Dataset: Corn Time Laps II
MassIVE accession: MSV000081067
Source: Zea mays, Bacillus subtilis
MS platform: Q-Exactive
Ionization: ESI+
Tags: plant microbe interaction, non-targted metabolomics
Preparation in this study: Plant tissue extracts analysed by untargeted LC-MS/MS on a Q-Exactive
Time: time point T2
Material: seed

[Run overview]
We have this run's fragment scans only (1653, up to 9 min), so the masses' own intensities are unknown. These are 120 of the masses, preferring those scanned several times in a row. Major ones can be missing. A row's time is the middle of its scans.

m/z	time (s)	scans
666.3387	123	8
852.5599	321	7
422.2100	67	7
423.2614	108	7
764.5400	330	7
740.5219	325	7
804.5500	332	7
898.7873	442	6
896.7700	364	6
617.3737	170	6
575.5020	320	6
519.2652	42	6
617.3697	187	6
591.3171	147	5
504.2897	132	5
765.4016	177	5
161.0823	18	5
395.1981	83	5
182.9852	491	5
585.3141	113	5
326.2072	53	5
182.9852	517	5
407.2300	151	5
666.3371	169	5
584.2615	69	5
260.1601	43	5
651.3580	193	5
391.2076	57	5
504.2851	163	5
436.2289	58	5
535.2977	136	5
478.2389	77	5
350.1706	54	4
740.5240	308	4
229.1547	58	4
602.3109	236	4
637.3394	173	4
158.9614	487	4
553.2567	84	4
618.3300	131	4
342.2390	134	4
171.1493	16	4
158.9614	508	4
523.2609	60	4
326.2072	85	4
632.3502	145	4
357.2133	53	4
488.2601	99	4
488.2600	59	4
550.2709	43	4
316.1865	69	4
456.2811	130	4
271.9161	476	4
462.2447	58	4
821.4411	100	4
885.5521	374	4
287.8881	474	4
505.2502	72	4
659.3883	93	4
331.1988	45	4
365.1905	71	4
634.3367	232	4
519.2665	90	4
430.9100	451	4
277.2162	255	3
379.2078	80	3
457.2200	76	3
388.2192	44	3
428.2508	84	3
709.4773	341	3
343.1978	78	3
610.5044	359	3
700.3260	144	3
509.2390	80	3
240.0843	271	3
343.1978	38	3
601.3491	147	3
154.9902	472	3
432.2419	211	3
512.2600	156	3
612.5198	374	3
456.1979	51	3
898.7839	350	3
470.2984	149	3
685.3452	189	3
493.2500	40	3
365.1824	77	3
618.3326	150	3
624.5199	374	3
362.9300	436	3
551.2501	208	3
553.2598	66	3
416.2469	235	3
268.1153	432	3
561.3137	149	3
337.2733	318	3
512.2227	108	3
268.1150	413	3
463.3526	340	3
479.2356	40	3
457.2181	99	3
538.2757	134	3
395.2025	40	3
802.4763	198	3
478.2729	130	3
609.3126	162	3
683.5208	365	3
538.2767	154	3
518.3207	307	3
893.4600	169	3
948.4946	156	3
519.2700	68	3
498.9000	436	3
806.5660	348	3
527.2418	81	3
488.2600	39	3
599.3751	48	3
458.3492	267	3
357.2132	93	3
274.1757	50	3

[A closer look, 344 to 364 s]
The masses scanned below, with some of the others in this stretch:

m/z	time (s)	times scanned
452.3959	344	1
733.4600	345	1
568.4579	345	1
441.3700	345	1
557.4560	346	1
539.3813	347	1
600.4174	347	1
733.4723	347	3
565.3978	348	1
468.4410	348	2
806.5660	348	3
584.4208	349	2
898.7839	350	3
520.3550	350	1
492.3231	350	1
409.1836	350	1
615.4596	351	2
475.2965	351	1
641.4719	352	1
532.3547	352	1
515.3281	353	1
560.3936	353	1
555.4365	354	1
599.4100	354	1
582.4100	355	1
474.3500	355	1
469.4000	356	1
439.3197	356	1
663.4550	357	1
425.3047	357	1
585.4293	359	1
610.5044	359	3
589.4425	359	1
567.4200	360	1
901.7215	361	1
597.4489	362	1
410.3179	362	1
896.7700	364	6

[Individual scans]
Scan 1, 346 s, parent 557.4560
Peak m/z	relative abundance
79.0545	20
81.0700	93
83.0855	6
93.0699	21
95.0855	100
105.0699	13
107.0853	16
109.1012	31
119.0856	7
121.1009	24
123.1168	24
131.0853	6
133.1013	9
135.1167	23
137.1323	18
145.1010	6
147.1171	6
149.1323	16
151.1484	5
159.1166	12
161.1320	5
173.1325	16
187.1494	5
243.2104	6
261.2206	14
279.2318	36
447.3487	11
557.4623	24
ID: Ion formula C36H61O4+; adduct and structure open. Estimated probability 1.00. Likely class: Fatty Acyls.
Peak assignments: 79.0545 = C6H7+; 81.0700 = C6H9+; 83.0855 = C6H11+; 93.0699 = C7H9+; 95.0855 = C7H11+; 105.0699 = C8H9+; 107.0853 = C8H11+; 109.1012 = C8H13+; 119.0856 = C9H11+; 121.1009 = C9H13+; 123.1168 = C9H15+; 131.0853 = C10H11+; 133.1013 = C10H13+; 135.1167 = C10H15+; 137.1323 = C10H17+; 145.1010 = C11H13+; 147.1171 = C11H15+; 149.1323 = C11H17+; 151.1484 = C11H19+; 159.1166 = C12H15+; 161.1320 = C12H17+; 173.1325 = C13H17+; 243.2104 = C18H27+; 261.2206 = C18H29O+; 279.2318 = C18H31O2+; 447.3487 = C28H47O4+; 557.4623 = C36H61O4+ precursor

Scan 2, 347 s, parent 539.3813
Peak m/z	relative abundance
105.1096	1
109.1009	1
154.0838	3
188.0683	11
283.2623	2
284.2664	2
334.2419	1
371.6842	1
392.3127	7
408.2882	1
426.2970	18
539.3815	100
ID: Ion C31H52N2NaO4+, likely [M+Na]+ of C31H52N2O4; structure open. Estimated probability 0.99. Likely class: Carboxylic acids and derivatives.
Peak assignments: 109.1009 = C8H13+; 154.0838 = C6H13NNaO2+; 188.0683 = C9H11NNaO2+; 283.2623 = C18H35O2+; 392.3127 = C22H43NNaO3+; 408.2882 = C25H39NNaO2+; 426.2970 = C25H41NNaO3+; 539.3815 = C31H52N2NaO4+ precursor
Possible structures for C31H52N2O4 [M+Na]+ (probability): CCCCCCCCCCCCCCCC(=O)NC(C(=O)NC(Cc1ccccc1)C(=O)O)C(C)CC (in silico) 0.05; CCCCCCCCCCCCCCCC(=O)NC(CC(C)C)C(=O)NC(Cc1ccccc1)C(=O)O (in silico) 0.03; CCCCCCCCCCCCCCCC(=O)NC(Cc1ccccc1)C(=O)NC(CC(C)C)C(=O)O (in silico) 0.03; not listed 0.89

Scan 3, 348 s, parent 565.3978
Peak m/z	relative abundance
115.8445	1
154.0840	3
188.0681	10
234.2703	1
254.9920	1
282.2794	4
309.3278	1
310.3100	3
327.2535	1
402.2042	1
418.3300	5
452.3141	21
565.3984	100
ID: Formula candidates: C28H58N2O7P+ 0.35. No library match.

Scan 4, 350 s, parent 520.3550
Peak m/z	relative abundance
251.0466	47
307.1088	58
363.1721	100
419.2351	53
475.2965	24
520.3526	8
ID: Tentatively bis(2,4-ditert-butylphenyl) ethyl phosphate, CCOP(=O)(Oc1ccc(C(C)(C)C)cc1C(C)(C)C)Oc1ccc(C(C)(C)C)cc1C(C)(C)C (C30H47O4P, [M+NH4]+). Estimated probability 0.65.
Peak assignments: 251.0466 = C12H12O4P+; 307.1088 = C16H20O4P+; 363.1721 = C20H28O4P+; 419.2351 = C24H36O4P+; 475.2965 = C28H44O4P+ loss of C2H7N; 520.3526 = C30H51NO4P+ precursor
Possible structures for C30H47O4P [M+NH4]+ (probability): bis(2,4-ditert-butylphenyl) ethyl phosphate, CCOP(=O)(Oc1ccc(C(C)(C)C)cc1C(C)(C)C)Oc1ccc(C(C)(C)C)cc1C(C)(C)C 0.65; not listed 0.35

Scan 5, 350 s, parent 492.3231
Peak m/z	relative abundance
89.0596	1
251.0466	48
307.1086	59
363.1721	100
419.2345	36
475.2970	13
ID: Tentatively bis(2,4-ditert-butylphenyl) hydrogen phosphate, CC(C)(C)c1ccc(OP(=O)(O)Oc2ccc(C(C)(C)C)cc2C(C)(C)C)c(C(C)(C)C)c1 (C28H43O4P, [M+NH4]+). Estimated probability 0.64. Likely class: Organic phosphoric acids and derivatives.
Peak assignments: 251.0466 = C12H12O4P+; 307.1086 = C16H20O4P+; 363.1721 = C20H28O4P+; 419.2345 = C24H36O4P+ loss of C4H11N; 475.2970 = C28H44O4P+ loss of NH3
Possible structures for C28H43O4P [M+NH4]+ (probability): bis(2,4-ditert-butylphenyl) hydrogen phosphate, CC(C)(C)c1ccc(OP(=O)(O)Oc2ccc(C(C)(C)C)cc2C(C)(C)C)c(C(C)(C)C)c1 0.64; bis(2,6-ditert-butylphenyl) hydrogen phosphate, CC(C)(C)c1cccc(C(C)(C)C)c1OP(=O)(O)Oc1c(C(C)(C)C)cccc1C(C)(C)C 0.04; bis(3,5-ditert-butylphenyl) hydrogen phosphate, CC(C)(C)c1cc(OP(=O)(O)Oc2cc(C(C)(C)C)cc(C(C)(C)C)c2)cc(C(C)(C)C)c1 0.03; not listed 0.29

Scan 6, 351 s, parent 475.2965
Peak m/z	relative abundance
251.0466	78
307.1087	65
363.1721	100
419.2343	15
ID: Elutes with scan 5, and the two masses fit one molecule, C28H43O4P, as [M+NH4]+ there and [M+H]+ here. Tentatively bis(2,4-ditert-butylphenyl) hydrogen phosphate, CC(C)(C)c1ccc(OP(=O)(O)Oc2ccc(C(C)(C)C)cc2C(C)(C)C)c(C(C)(C)C)c1 (C28H43O4P, [M+H]+). Estimated probability 0.59. Likely class: Organic phosphoric acids and derivatives.
Peak assignments: 251.0466 = C12H12O4P+; 307.1087 = C16H20O4P+; 363.1721 = C20H28O4P+; 419.2343 = C24H36O4P+ loss of C4H8
Possible structures for C28H43O4P [M+H]+ (probability): bis(2,4-ditert-butylphenyl) hydrogen phosphate, CC(C)(C)c1ccc(OP(=O)(O)Oc2ccc(C(C)(C)C)cc2C(C)(C)C)c(C(C)(C)C)c1 0.59; not listed 0.41

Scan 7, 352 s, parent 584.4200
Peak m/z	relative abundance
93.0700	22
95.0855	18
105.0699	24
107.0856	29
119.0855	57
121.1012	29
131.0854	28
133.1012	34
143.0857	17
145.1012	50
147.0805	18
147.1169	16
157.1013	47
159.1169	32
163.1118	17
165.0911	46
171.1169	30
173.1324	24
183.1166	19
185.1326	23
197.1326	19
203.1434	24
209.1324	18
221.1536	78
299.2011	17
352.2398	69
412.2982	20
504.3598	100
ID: Low-mass fragments fit 173.1324 C13H17+, 171.1169 C13H15+, 159.1169 C12H15+, 157.1013 C12H13+, 147.1169 C11H15+, 145.1012 C11H13+, 143.0857 C11H11+, 133.1012 C10H13+, 131.0854 C10H11+, 121.1012 C9H13+, 119.0855 C9H11+, 107.0856 C8H11+, 105.0699 C8H9+, 95.0855 C7H11+, 93.0700 C7H9+. Formula: undetermined. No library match.

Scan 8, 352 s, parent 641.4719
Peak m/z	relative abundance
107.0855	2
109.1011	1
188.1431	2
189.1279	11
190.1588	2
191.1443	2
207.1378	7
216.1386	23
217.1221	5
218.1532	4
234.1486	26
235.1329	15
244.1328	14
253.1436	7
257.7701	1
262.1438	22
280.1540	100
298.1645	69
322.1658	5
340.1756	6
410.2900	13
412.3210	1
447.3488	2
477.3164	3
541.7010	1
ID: Tentative composition C35H65N2O8+. Estimated probability 0.67.
Peak assignments: 189.1279 = C13H17O+; 207.1378 = C13H19O2+; 216.1386 = C14H18NO+; 217.1221 = C14H17O2+; 218.1532 = C14H20NO+; 234.1486 = C14H20NO2+; 235.1329 = C14H19O3+; 244.1328 = C15H18NO2+; 253.1436 = C14H21O4+; 262.1438 = C15H20NO3+; 280.1540 = C15H22NO4+; 298.1645 = C15H24NO5+; 322.1658 = C17H24NO5+; 340.1756 = C17H26NO6+; 410.2900 = C23H40NO5+

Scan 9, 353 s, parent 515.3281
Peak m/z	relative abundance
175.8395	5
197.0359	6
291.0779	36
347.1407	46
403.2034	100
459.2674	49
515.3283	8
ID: Ion C31H48O4P+, likely [M+H]+ of C31H47O4P; structure open. Estimated probability 0.84.
Peak assignments: 197.0359 = C9H10O3P+; 291.0779 = C15H16O4P+; 347.1407 = C19H24O4P+; 403.2034 = C23H32O4P+; 459.2674 = C27H40O4P+ loss of C4H8; 515.3283 = C31H48O4P+ precursor

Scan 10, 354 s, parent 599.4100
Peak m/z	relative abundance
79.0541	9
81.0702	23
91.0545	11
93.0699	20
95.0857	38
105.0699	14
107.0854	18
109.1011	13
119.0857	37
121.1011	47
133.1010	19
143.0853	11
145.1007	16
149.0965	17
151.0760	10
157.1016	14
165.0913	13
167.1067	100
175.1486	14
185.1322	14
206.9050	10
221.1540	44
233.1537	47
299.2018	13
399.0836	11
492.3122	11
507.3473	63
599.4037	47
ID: Ion formula C40H55O4+; adduct and structure open. Estimated probability 0.93. Likely class: Prenol lipids.
Peak assignments: 79.0541 = C6H7+; 81.0702 = C6H9+; 91.0545 = C7H7+; 93.0699 = C7H9+; 95.0857 = C7H11+; 105.0699 = C8H9+; 107.0854 = C8H11+; 109.1011 = C8H13+; 119.0857 = C9H11+; 121.1011 = C9H13+; 133.1010 = C10H13+; 143.0853 = C11H11+; 145.1007 = C11H13+; 149.0965 = C10H13O+; 151.0760 = C9H11O2+; 157.1016 = C12H13+; 165.0913 = C10H13O2+; 167.1067 = C10H15O2+; 175.1486 = C13H19+; 185.1322 = C14H17+; 221.1540 = C14H21O2+; 233.1537 = C15H21O2+; 299.2018 = C20H27O2+; 507.3473 = C33H47O4+ loss of C7H8; 599.4037 = C40H55O4+ precursor

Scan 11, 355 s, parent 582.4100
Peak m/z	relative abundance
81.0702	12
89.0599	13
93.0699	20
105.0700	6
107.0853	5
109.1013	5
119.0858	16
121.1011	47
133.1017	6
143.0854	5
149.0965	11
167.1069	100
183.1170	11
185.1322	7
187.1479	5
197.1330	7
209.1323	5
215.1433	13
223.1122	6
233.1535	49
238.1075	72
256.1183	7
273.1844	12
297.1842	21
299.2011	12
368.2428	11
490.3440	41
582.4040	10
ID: Low-mass fragments fit 149.0965 C10H13O+, 133.1017 C10H13+, 121.1011 C9H13+, 119.0858 C9H11+, 109.1013 C8H13+, 105.0700 C8H9+, 93.0699 C7H9+, 89.0599 C4H9O2+, 81.0702 C6H9+. Formula candidates: C31H56N3O7+ 0.47; C29H61NO8P+ 0.14. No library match.

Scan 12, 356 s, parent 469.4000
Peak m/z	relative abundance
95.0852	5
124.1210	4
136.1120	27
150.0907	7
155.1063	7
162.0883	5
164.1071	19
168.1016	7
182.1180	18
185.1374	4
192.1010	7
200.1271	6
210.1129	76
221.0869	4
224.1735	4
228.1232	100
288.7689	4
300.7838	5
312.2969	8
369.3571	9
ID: Tentative composition C27H53N2O4+. This ion alone may not settle the call. Estimated probability 0.51.
Peak assignments: 95.0852 = C7H11+; 136.1120 = C9H14N+; 150.0907 = C9H12NO+; 155.1063 = C9H15O2+; 164.1071 = C10H14NO+; 168.1016 = C9H14NO2+; 182.1180 = C10H16NO2+; 192.1010 = C11H14NO2+; 200.1271 = C10H18NO3+; 210.1129 = C11H16NO3+; 228.1232 = C11H18NO4+

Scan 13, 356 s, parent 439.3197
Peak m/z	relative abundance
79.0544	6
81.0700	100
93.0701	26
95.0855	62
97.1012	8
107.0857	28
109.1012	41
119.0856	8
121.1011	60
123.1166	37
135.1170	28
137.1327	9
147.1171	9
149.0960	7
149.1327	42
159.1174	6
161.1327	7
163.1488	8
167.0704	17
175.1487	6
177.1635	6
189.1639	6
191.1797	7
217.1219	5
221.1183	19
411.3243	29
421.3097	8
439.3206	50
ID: Ion formula C29H43O3+; adduct and structure open. Estimated probability 1.00. Likely class: Prenol lipids.
Peak assignments: 79.0544 = C6H7+; 81.0700 = C6H9+; 93.0701 = C7H9+; 95.0855 = C7H11+; 97.1012 = C7H13+; 107.0857 = C8H11+; 109.1012 = C8H13+; 119.0856 = C9H11+; 121.1011 = C9H13+; 123.1166 = C9H15+; 135.1170 = C10H15+; 137.1327 = C10H17+; 147.1171 = C11H15+; 149.0960 = C10H13O+; 149.1327 = C11H17+; 159.1174 = C12H15+; 161.1327 = C12H17+; 163.1488 = C12H19+; 167.0704 = C9H11O3+; 175.1487 = C13H19+; 177.1635 = C13H21+; 189.1639 = C14H21+; 191.1797 = C14H23+; 217.1219 = C14H17O2+; 221.1183 = C13H17O3+; 411.3243 = C28H43O2+ loss of CO; 421.3097 = C29H41O2+ loss of H2O; 439.3206 = C29H43O3+ precursor

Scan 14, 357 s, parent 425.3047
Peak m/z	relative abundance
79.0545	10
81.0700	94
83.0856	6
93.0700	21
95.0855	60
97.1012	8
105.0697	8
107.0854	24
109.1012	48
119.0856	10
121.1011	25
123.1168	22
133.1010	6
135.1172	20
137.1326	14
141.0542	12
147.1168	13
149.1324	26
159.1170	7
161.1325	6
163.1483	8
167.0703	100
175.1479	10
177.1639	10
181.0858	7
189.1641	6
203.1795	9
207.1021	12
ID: Ion C28H41O3+, likely [M+H]+ of C28H40O3; structure open. Estimated probability 0.91. Likely class: Prenol lipids.
Peak assignments: 79.0545 = C6H7+; 81.0700 = C6H9+; 83.0856 = C6H11+; 93.0700 = C7H9+; 95.0855 = C7H11+; 97.1012 = C7H13+; 105.0697 = C8H9+; 107.0854 = C8H11+; 109.1012 = C8H13+; 119.0856 = C9H11+; 121.1011 = C9H13+; 123.1168 = C9H15+; 133.1010 = C10H13+; 135.1172 = C10H15+; 137.1326 = C10H17+; 141.0542 = C7H9O3+; 147.1168 = C11H15+; 149.1324 = C11H17+; 159.1170 = C12H15+; 161.1325 = C12H17+; 163.1483 = C12H19+; 167.0703 = C9H11O3+; 175.1479 = C13H19+; 177.1639 = C13H21+; 181.0858 = C10H13O3+; 189.1641 = C14H21+; 203.1795 = C15H23+; 207.1021 = C12H15O3+
Possible structures for C28H40O3 [M+H]+ (probability): COC1=CC(=O)C(C)=C(CC=C(C)CCC=C(C)CCC=C(C)CCC=C(C)C)C1=O 0.45; COC1=CC(=O)C(CC=C(C)CCC=C(C)CCC=C(C)CCC=C(C)C)=C(C)C1=O (in silico) 0.03; not listed 0.52

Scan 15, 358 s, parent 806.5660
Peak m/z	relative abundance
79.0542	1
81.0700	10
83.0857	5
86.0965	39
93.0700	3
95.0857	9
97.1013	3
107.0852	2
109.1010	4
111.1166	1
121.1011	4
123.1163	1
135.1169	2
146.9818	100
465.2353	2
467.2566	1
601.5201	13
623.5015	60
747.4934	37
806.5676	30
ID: Ion C44H82NNaO8P+, likely [M+Na]+ of C44H82NO8P; structure open. Estimated probability 0.82. Likely class: Glycerophospholipids.
Peak assignments: 81.0700 = C6H9+; 83.0857 = C6H11+; 86.0965 = C5H12N+; 95.0857 = C7H11+; 109.1010 = C8H13+; 146.9818 = C2H5NaO4P+; 747.4934 = C41H73NaO8P+ loss of C3H9N; 806.5676 = C44H82NNaO8P+ precursor

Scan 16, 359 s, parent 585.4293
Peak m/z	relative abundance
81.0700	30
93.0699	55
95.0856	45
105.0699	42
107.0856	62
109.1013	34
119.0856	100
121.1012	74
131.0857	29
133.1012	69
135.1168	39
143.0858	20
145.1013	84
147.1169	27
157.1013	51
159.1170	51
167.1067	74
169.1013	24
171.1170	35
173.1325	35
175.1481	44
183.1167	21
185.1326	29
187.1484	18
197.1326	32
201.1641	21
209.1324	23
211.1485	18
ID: [M+H]+ of C40H56O3. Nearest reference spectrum Antheraxanthin, CC(C=CC=C(C)C=CC1=C(C)CC(O)CC1(C)C)=CC=CC=C(C)C=CC=C(C)C=CC12OC1(C)CC(O)CC2(C)C; the fit is partial, so an isomer is as likely. Compound class: Prenol lipids.
Peak assignments: 93.0699 = C7H9+; 95.0856 = C7H11+; 105.0699 = C8H9+; 107.0856 = C8H11+; 109.1013 = C8H13+; 119.0856 = C9H11+; 121.1012 = C9H13+; 131.0857 = C10H11+; 133.1012 = C10H13+; 135.1168 = C10H15+; 143.0858 = C11H11+; 145.1013 = C11H13+; 147.1169 = C11H15+; 157.1013 = C12H13+; 159.1170 = C12H15+; 169.1013 = C13H13+; 171.1170 = C13H15+; 173.1325 = C13H17+; 175.1481 = C13H19+; 183.1167 = C14H15+; 185.1326 = C14H17+; 187.1484 = C14H19+; 197.1326 = C15H17+; 201.1641 = C15H21+; 209.1324 = C16H17+; 211.1485 = C16H19+

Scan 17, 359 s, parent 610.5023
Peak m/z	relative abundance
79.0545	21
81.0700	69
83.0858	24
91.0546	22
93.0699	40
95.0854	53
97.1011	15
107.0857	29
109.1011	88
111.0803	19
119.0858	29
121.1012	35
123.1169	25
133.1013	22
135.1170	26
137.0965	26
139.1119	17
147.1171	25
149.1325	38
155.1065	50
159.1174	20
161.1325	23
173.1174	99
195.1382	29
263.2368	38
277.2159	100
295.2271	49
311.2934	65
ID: Ion C36H68NO6+, likely [M+NH4]+ of C36H64O6; structure open. Estimated probability 0.96. Likely class: Fatty Acyls.
Peak assignments: 79.0545 = C6H7+; 81.0700 = C6H9+; 83.0858 = C6H11+; 91.0546 = C7H7+; 93.0699 = C7H9+; 95.0854 = C7H11+; 97.1011 = C7H13+; 107.0857 = C8H11+; 109.1011 = C8H13+; 111.0803 = C7H11O+; 119.0858 = C9H11+; 121.1012 = C9H13+; 123.1169 = C9H15+; 133.1013 = C10H13+; 135.1170 = C10H15+; 137.0965 = C9H13O+; 139.1119 = C9H15O+; 147.1171 = C11H15+; 149.1325 = C11H17+; 155.1065 = C9H15O2+; 159.1174 = C12H15+; 161.1325 = C12H17+; 173.1174 = C9H17O3+; 195.1382 = C12H19O2+; 263.2368 = C18H31O+; 277.2159 = C18H29O2+; 295.2271 = C18H31O3+; 311.2934 = C20H39O2+

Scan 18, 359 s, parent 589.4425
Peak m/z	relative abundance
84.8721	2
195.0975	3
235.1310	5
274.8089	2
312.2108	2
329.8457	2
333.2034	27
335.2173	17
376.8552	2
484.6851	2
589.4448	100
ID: Tentative composition C34H62NaO6+. Estimated probability 0.81.
Peak assignments: 235.1310 = C12H20NaO3+; 333.2034 = C18H30NaO4+; 335.2173 = C18H32NaO4+; 589.4448 = C34H62NaO6+ precursor

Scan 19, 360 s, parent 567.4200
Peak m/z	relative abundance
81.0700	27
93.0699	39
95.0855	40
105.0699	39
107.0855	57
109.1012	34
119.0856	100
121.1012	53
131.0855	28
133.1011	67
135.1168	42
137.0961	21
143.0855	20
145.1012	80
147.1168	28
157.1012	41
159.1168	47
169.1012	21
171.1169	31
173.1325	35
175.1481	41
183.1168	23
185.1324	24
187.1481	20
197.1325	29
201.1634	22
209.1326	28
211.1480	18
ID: Comes out with scan 16, and the two masses fit one molecule, C40H56O3, as [M+H]+ there and [M+H-H2O]+ here. The ion is then C40H55O2+.
Peak assignments: 81.0700 = C6H9+; 93.0699 = C7H9+; 95.0855 = C7H11+; 105.0699 = C8H9+; 107.0855 = C8H11+; 109.1012 = C8H13+; 119.0856 = C9H11+; 121.1012 = C9H13+; 131.0855 = C10H11+; 133.1011 = C10H13+; 135.1168 = C10H15+; 137.0961 = C9H13O+; 143.0855 = C11H11+; 145.1012 = C11H13+; 147.1168 = C11H15+; 157.1012 = C12H13+; 159.1168 = C12H15+; 169.1012 = C13H13+; 171.1169 = C13H15+; 173.1325 = C13H17+; 175.1481 = C13H19+; 183.1168 = C14H15+; 185.1324 = C14H17+; 187.1481 = C14H19+; 197.1325 = C15H17+; 201.1634 = C15H21+; 209.1326 = C16H17+; 211.1480 = C16H19+
Possible structures for C40H54O2 [M+H]+ (probability): Diatoxanthin, CC(C#CC1=C(C)CC(O)CC1(C)C)=CC=CC(C)=CC=CC=C(C)C=CC=C(C)C=CC1=C(C)CC(O)CC1(C)C 0.11; not listed 0.89

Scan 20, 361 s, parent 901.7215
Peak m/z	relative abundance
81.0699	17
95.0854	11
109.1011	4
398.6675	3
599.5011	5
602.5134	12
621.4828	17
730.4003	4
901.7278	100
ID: Tentative composition C57H98NaO6+.
Peak assignments: 81.0699 = C6H9+; 95.0854 = C7H11+; 109.1011 = C8H13+; 621.4828 = C39H66NaO4+; 901.7278 = C57H98NaO6+ precursor

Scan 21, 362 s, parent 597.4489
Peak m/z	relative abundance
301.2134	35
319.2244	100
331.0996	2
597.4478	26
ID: Tentative composition C36H62NaO5+. Estimated probability 0.88.
Peak assignments: 301.2134 = C18H30NaO2+; 319.2244 = C18H32NaO3+; 597.4478 = C36H62NaO5+ precursor
Possible structures for C36H62O5 [M+Na]+ (probability): CCCCCCCCCCCCCCCC(=O)OCCCCCC=CCC1OC1CC=CCC=CCCCC(=O)O (in silico) 0.10; not listed 0.90

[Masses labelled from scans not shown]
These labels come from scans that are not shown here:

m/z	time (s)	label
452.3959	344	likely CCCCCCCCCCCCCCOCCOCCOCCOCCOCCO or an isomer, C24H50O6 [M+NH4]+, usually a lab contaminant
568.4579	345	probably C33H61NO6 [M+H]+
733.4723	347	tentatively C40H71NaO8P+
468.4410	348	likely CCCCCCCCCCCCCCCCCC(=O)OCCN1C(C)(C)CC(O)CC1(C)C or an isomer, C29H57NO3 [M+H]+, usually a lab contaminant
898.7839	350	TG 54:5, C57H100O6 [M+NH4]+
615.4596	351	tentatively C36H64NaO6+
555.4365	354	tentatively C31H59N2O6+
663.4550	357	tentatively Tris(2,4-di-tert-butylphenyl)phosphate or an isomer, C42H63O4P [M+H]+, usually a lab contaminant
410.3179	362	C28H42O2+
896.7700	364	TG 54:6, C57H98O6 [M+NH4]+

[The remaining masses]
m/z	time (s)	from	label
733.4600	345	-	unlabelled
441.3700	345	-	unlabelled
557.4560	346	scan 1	C36H61O4+
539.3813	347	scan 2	probably C31H52N2O4 [M+Na]+
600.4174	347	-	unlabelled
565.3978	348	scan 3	unlabelled
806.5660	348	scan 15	probably C44H82NO8P [M+Na]+
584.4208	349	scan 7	unlabelled
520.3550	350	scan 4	tentatively bis(2,4-ditert-butylphenyl) ethyl phosphate, C30H47O4P [M+NH4]+, usually a lab contaminant
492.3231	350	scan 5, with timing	probably [M+NH4]+ of the molecule that gives 475.2965 (C28H43O4P), usually a lab contaminant
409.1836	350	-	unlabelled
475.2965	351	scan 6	tentatively bis(2,4-ditert-butylphenyl) hydrogen phosphate, C28H43O4P [M+H]+, usually a lab contaminant
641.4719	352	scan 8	tentatively C35H65N2O8+
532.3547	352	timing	probably [M+NH4]+ of the molecule that gives 515.3281 (C31H47O4P)
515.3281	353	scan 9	probably C31H47O4P [M+H]+
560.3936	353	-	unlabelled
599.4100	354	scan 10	C40H55O4+
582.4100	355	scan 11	unlabelled
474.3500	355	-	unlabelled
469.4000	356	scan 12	tentatively C27H53N2O4+
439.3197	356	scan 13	C29H43O3+
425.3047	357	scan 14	probably C28H40O3 [M+H]+
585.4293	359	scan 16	tentatively Antheraxanthin or an isomer, C40H56O3 [M+H]+
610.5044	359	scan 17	probably C36H64O6 [M+NH4]+
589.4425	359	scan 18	tentatively C34H62NaO6+
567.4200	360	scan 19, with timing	probably [M+H-H2O]+ of the molecule that gives 585.4293 (tentatively Antheraxanthin or an isomer)
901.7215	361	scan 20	tentatively C57H98NaO6+
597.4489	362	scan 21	tentatively C36H62NaO5+

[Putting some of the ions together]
- At 351 s, 2 masses probably come from one molecule, tentatively bis(2,4-ditert-butylphenyl) hydrogen phosphate (C28H43O4P), usually a lab contaminant: 475.2965 [M+H]+ and 492.3231 [M+NH4]+.
- At 353 s, 2 masses probably come from one molecule, C31H47O4P: 515.3281 [M+H]+ and 532.3547 [M+NH4]+.
- At 359 s, 2 masses probably come from one molecule, tentatively Antheraxanthin or an isomer (C40H56O3): 585.4293 [M+H]+ and 567.4200 [M+H-H2O]+.